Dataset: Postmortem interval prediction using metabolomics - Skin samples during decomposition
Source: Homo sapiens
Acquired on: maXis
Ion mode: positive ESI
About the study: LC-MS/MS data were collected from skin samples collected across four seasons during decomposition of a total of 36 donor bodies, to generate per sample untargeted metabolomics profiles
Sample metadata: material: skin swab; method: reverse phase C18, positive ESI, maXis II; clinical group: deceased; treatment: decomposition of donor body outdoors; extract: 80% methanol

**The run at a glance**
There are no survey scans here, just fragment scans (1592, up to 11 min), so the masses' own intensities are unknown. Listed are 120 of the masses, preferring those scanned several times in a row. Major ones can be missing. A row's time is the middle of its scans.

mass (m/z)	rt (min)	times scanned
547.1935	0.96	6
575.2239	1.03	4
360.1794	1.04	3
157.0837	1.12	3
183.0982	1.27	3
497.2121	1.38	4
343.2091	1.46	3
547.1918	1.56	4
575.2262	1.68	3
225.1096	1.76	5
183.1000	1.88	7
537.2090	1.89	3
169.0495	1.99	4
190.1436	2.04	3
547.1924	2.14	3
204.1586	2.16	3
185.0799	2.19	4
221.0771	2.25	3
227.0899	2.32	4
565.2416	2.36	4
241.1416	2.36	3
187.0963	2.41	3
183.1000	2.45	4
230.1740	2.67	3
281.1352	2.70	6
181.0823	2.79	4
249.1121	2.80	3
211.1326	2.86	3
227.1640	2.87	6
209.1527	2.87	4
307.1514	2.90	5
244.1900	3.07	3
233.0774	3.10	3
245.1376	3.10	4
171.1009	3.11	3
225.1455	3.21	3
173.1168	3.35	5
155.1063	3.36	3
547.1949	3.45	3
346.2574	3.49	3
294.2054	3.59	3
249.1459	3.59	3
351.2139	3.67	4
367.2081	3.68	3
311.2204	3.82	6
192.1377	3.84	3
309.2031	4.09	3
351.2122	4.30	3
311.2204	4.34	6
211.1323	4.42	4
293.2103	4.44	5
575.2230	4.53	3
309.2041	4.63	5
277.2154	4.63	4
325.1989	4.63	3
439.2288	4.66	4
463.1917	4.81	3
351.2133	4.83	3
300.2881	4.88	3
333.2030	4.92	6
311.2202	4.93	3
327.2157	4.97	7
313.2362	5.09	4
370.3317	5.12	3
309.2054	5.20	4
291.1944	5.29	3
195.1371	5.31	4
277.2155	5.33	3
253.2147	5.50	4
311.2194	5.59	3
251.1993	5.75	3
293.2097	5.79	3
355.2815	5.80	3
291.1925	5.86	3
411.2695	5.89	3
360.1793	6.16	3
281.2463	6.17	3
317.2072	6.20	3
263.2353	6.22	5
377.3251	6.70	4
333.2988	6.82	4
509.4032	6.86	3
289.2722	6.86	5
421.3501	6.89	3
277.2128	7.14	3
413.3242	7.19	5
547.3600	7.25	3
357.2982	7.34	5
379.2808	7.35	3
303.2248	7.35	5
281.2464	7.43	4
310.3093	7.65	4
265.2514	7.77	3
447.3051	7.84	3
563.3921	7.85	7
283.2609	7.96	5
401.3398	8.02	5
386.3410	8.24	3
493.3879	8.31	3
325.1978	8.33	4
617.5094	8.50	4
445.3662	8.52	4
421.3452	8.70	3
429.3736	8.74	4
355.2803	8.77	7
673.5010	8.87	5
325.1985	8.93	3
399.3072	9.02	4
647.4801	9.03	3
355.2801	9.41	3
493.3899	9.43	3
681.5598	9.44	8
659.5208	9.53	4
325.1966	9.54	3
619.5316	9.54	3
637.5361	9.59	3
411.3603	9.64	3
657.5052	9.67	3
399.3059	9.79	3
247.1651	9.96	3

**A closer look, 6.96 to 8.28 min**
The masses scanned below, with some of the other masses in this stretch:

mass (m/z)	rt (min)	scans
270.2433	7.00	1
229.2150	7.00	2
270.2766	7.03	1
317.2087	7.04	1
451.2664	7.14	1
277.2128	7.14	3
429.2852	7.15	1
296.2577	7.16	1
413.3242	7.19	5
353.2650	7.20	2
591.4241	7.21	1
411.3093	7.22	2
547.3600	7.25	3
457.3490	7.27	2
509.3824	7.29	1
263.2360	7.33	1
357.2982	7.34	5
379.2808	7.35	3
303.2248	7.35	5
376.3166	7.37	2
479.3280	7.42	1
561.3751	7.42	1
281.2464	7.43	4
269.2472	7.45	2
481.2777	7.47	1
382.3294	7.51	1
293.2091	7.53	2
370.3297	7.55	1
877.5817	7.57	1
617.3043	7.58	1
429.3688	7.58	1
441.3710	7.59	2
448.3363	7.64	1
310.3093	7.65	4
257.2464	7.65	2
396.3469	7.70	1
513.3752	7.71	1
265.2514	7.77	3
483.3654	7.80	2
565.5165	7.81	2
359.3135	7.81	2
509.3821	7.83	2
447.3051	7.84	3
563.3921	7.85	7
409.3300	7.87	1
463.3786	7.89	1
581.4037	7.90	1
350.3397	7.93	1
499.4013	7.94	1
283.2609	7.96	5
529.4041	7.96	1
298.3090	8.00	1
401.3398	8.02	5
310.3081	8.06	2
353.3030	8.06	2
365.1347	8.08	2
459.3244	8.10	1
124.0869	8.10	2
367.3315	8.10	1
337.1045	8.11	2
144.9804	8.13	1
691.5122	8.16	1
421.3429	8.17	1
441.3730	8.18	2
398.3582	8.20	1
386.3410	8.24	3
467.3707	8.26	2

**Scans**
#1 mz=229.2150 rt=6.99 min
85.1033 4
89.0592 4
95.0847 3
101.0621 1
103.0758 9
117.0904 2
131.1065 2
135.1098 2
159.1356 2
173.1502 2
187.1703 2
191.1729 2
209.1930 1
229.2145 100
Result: Ion formula C14H29O2+; adduct and structure open. Class: Fatty Acyls.
Peaks:
95.0847 C7H11+
103.0758 C5H11O2+
117.0904 C6H13O2+
131.1065 C7H15O2+ loss of C7H14
187.1703 C11H23O2+ loss of C3H6
229.2145 precursor
Structure candidates for C14H28O2 [M+H]+, most likely first:
0.23 Ethyl dodecanoate, CCCCCCCCCCCC(=O)OCC
0.07 Methyl tridecanoate, CCCCCCCCCCCCC(=O)OC
0.05 Dodecyl acetate, CCCCCCCCCCCCOC(C)=O
0.04 Myristic acid, CCCCCCCCCCCCCC(=O)O
0.61 none of these

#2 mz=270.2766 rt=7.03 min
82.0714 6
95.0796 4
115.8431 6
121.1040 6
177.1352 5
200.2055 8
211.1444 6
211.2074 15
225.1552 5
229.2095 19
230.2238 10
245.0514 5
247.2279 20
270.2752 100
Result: Not annotated.

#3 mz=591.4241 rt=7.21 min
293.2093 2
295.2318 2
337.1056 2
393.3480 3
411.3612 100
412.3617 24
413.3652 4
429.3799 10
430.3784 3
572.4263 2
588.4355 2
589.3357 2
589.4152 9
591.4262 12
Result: C35H59O7+; most likely C35H58O7 as [M+H]+. No structure assigned.
Peaks:
411.3612 C29H47O+
591.4262 precursor
Structure candidates for C35H58O7 [M+H]+, most likely first:
0.47 CCC(CCC(C)C1CCC2C3C(=O)C=C4CC(OC5OC(CO)C(O)C(O)C5O)CCC4(C)C3CCC12C)C(C)C
0.53 none of these

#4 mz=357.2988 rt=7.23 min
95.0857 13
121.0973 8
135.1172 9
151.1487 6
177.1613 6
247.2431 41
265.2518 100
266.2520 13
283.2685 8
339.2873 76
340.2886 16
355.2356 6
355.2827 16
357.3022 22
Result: Level 3: C21H40O4 | [M+H]+ | MG 18:1 or isomer. (monoacylglycerol).
Peaks:
95.0857 C7H11+
135.1172 C10H15+
151.1487 C11H19+
247.2431 C18H31+
265.2518 C18H33O+ loss of C3H8O3
339.2873 C21H39O3+ loss of H2O
357.3022 precursor

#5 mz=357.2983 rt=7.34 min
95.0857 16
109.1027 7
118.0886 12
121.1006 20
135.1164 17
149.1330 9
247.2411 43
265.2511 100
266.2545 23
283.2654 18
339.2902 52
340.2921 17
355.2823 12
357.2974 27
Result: C21H41O4+; most likely C21H40O4 as [M+H]+. No structure assigned. Class: Glycerolipids.
Peaks:
95.0857 C7H11+
109.1027 C8H13+
121.1006 C9H13+
135.1164 C10H15+
149.1330 C11H17+
247.2411 C18H31+
265.2511 C18H33O+ loss of C3H8O3
283.2654 C18H35O2+ loss of C3H6O2
339.2902 C21H39O3+ loss of H2O
357.2974 precursor

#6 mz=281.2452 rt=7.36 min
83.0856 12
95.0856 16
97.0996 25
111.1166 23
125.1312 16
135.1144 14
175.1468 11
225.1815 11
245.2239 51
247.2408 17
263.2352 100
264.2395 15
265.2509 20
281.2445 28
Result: Ion formula C18H33O2+; adduct and structure open. Class: Fatty Acyls.
Peaks:
83.0856 C6H11+
95.0856 C7H11+
97.0996 C7H13+
111.1166 C8H15+
125.1312 C9H17+
245.2239 C18H29+ loss of 2 H2O
263.2352 C18H31O+ loss of H2O
281.2445 precursor

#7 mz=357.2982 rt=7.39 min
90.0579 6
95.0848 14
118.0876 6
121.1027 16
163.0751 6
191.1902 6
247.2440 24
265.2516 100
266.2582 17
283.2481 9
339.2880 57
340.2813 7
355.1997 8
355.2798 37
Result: C21H41O4+; most likely C21H40O4 as [M+H]+. No structure assigned.
Peaks:
95.0848 C7H11+
121.1027 C9H13+
247.2440 C18H31+
265.2516 C18H33O+ loss of C3H8O3
339.2880 C21H39O3+ loss of H2O

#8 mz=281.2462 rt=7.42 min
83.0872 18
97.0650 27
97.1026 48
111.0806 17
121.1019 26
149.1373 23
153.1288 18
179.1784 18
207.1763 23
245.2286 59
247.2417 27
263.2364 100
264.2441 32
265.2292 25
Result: Ion formula C18H33O2+; adduct and structure open.
Peaks:
83.0872 C6H11+
97.0650 C6H9O+
97.1026 C7H13+
111.0806 C7H11O+
121.1019 C9H13+
153.1288 C10H17O+
179.1784 C13H23+
207.1763 C14H23O+ loss of C4H10O
245.2286 C18H29+ loss of 2 H2O
263.2364 C18H31O+ loss of H2O
Structure candidates for C18H32O2 [M+H]+, most likely first:
0.06 17-ethyl-1-oxacycloheptadec-11-en-2-one, CCC1CCCCC=CCCCCCCCCC(=O)O1
0.05 18-methyl-1-oxacyclooctadec-12-en-2-one, CC1CCCCC=CCCCCCCCCCC(=O)O1
0.03 14-pentyl-1-oxacyclotetradec-11-en-2-one, CCCCCC1CC=CCCCCCCCCC(=O)O1
0.86 none of these

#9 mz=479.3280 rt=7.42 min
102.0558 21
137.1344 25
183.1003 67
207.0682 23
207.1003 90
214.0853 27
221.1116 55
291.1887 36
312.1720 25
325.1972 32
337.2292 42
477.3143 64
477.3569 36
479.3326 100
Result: Best ion formula, uncertain: C26H48NaO6+. This scan alone may not settle the call. Much of the strong signal is not assigned to this ion.

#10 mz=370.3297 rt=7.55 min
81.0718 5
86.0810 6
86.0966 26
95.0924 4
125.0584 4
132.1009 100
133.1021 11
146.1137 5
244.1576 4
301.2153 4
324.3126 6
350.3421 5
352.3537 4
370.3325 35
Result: Ion formula C22H44NO3+; adduct and structure open.
Peaks:
86.0966 C5H12N+
132.1009 C6H14NO2+
370.3325 precursor

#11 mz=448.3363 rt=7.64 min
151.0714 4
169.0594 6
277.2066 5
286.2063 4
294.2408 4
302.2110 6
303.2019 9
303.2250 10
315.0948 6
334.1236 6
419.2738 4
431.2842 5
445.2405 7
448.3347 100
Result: Best ion formula, uncertain: C25H47NNaO4+. Another ion of the same compound would help confirm this.

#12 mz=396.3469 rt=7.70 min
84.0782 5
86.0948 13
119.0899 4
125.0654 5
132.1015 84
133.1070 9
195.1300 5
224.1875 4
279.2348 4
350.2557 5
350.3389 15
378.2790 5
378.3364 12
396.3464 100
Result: C24H46NO3+; most likely C24H45NO3 as [M+H]+. No structure assigned. Class: Carboxylic acids and derivatives.
Peaks:
86.0948 C5H12N+
132.1015 C6H14NO2+
279.2348 C18H31O2+
350.3389 C23H44NO+ loss of CH2O2
378.3364 C24H44NO2+ loss of H2O
396.3464 precursor

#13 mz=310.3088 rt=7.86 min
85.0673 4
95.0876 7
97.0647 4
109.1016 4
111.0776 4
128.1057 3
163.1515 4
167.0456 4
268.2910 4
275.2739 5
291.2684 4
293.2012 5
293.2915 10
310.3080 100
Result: Best ion formula, uncertain: C20H40NO+. This scan alone may not settle the call.

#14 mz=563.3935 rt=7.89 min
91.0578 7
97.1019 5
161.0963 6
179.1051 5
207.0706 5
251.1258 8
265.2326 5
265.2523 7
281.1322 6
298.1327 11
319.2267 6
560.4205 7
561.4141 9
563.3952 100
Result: Small ions: 97.1019 C7H13+.

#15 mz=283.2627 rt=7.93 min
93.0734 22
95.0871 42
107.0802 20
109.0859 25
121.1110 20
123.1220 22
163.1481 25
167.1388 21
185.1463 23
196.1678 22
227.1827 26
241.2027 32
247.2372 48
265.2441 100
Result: Ion formula C18H35O2+; adduct and structure open. This scan alone may not settle the call. Much of the strong signal is not assigned to this ion.

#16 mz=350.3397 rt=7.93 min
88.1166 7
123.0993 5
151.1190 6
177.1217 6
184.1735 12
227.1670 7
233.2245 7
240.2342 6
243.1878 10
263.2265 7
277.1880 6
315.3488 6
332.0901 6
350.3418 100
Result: Best ion formula, uncertain: C23H44NO+. This scan alone may not settle the call.

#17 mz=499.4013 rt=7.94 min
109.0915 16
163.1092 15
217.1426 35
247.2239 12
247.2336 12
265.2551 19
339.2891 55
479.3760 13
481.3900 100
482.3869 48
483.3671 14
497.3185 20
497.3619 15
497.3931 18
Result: Best ion formula, uncertain: C29H55O6+. This scan alone may not settle the call.
Peaks:
217.1426 C11H21O4+
265.2551 C18H33O+
339.2891 C21H39O3+
481.3900 C29H53O5+ loss of H2O
483.3671 C28H51O6+ loss of CH4

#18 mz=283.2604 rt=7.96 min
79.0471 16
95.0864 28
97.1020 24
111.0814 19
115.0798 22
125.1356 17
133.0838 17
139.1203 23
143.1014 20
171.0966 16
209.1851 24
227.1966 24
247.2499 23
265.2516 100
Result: Best ion formula, uncertain: C18H35O2+.

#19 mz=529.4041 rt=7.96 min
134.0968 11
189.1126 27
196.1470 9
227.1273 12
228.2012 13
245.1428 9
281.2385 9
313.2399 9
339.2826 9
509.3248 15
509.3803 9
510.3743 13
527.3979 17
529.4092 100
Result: Best ion formula, uncertain: C30H55O7+. The selected precursor is its M+2 isotope peak.

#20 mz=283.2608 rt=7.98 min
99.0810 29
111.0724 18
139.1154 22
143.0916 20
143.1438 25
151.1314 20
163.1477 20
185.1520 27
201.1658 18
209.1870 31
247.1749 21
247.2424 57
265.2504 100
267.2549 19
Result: Best ion formula, uncertain: C18H35O2+.

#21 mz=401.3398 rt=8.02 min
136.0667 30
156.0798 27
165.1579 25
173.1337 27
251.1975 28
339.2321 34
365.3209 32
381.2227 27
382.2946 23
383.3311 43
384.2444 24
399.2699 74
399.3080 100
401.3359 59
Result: Losses from the precursor: H2O to 383.3311, 2 H2O to 365.3209.

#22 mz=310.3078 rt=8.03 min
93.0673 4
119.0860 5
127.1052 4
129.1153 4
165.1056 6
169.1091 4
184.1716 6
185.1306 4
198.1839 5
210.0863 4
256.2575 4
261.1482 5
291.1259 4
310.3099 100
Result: Best ion formula, uncertain: C20H40NO+. This scan alone may not settle the call.

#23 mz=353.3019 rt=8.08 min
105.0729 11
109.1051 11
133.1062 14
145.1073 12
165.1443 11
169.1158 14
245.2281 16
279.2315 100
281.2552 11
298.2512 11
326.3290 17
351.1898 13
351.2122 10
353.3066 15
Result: Best ion formula, uncertain: C22H41O3+. This scan alone may not settle the call. Much of the strong signal is not assigned to this ion.

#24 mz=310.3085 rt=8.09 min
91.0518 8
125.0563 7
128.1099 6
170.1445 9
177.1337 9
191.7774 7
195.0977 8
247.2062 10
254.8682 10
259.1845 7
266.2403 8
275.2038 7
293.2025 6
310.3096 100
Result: Best ion formula, uncertain: C20H40NO+. This scan alone may not settle the call.

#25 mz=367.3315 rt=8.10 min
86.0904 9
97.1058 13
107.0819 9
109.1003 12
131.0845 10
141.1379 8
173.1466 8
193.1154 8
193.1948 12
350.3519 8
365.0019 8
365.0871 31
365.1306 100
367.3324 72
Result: Best ion formula, uncertain: C27H43+. This scan alone may not settle the call.

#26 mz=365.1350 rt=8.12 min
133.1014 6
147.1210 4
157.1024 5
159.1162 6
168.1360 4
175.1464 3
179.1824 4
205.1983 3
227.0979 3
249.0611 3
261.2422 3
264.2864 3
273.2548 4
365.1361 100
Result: Ion formula C20H22NaO5+; adduct and structure open. Another ion of the same compound would help confirm this.

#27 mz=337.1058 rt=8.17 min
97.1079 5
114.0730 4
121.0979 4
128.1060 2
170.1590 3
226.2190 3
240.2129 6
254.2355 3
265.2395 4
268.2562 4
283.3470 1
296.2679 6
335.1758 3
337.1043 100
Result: Best ion formula, uncertain: C18H18NaO5+. Another ion of the same compound would help confirm this.

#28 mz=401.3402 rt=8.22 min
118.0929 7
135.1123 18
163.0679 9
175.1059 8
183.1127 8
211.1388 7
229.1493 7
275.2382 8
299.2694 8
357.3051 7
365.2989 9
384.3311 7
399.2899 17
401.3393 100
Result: Best ion formula, uncertain: C27H45O2+. This scan alone may not settle the call.

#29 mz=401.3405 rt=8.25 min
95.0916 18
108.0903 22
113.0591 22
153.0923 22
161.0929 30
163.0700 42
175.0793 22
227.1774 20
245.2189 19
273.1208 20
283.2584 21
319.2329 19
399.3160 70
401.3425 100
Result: Best ion formula, uncertain: C27H45O2+. Much of the strong signal is not assigned to this ion.

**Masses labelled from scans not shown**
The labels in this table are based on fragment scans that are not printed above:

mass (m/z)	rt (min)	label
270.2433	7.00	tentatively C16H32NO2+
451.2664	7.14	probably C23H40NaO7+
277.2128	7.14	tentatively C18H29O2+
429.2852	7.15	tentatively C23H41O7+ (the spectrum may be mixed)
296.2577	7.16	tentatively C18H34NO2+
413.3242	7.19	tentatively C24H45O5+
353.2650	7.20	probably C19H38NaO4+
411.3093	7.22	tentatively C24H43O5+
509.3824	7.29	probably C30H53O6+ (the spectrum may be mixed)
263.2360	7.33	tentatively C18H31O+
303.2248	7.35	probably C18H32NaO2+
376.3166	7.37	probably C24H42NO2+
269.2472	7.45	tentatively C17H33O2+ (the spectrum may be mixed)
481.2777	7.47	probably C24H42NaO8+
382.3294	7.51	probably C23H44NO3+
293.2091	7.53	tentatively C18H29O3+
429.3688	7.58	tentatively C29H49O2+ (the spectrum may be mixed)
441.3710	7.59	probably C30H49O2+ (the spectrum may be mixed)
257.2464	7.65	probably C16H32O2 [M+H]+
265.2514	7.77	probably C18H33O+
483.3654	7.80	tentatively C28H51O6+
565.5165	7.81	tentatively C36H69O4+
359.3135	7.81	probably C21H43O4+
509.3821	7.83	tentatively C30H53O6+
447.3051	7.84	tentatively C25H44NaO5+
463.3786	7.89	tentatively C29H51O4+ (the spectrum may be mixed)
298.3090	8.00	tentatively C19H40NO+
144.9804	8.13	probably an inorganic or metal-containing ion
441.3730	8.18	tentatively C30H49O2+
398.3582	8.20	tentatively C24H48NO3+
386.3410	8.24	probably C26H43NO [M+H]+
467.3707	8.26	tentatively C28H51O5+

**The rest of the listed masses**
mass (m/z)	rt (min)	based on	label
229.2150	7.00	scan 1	C14H29O2+
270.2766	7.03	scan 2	unassigned
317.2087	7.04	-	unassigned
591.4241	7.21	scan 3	probably C35H58O7 [M+H]+
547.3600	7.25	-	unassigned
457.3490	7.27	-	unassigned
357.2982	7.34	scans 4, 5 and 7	tentatively MG 18:1 or an isomer, C21H40O4 [M+H]+
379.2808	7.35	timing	probably [M+Na]+ of the molecule that gives 357.2982 (tentatively MG 18:1 or an isomer)
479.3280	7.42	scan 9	tentatively C26H48NaO6+ (the spectrum may be mixed)
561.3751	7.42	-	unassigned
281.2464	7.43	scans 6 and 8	C18H33O2+
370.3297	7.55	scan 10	C22H44NO3+
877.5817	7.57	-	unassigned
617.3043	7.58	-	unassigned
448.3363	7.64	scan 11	tentatively C25H47NNaO4+
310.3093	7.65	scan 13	tentatively C20H40NO+
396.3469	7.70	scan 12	probably C24H45NO3 [M+H]+
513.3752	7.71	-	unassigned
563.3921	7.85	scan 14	unassigned
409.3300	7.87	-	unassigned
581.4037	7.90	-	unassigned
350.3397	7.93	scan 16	tentatively C23H44NO+
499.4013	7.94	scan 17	tentatively C29H55O6+
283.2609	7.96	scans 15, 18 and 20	probably C18H35O2+ (the spectrum may be mixed)
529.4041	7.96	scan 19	perhaps an isotope peak of C30H55O7+
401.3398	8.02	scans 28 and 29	tentatively C27H45O2+
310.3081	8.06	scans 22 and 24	tentatively C20H40NO+
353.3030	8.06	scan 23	tentatively C22H41O3+ (the spectrum may be mixed)
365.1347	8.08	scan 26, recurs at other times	probably C20H22NaO5+ (perhaps background, or a peak's tail)
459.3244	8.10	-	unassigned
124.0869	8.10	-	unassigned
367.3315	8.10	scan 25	tentatively C27H43+
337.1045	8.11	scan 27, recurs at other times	tentatively C18H18NaO5+ (perhaps background, or a peak's tail)
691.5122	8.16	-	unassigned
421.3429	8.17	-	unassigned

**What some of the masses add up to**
- At 7.34 min, 2 masses probably come from one molecule, tentatively MG 18:1 or an isomer (C21H40O4): 357.2982 [M+H]+ and 379.2808 [M+Na]+.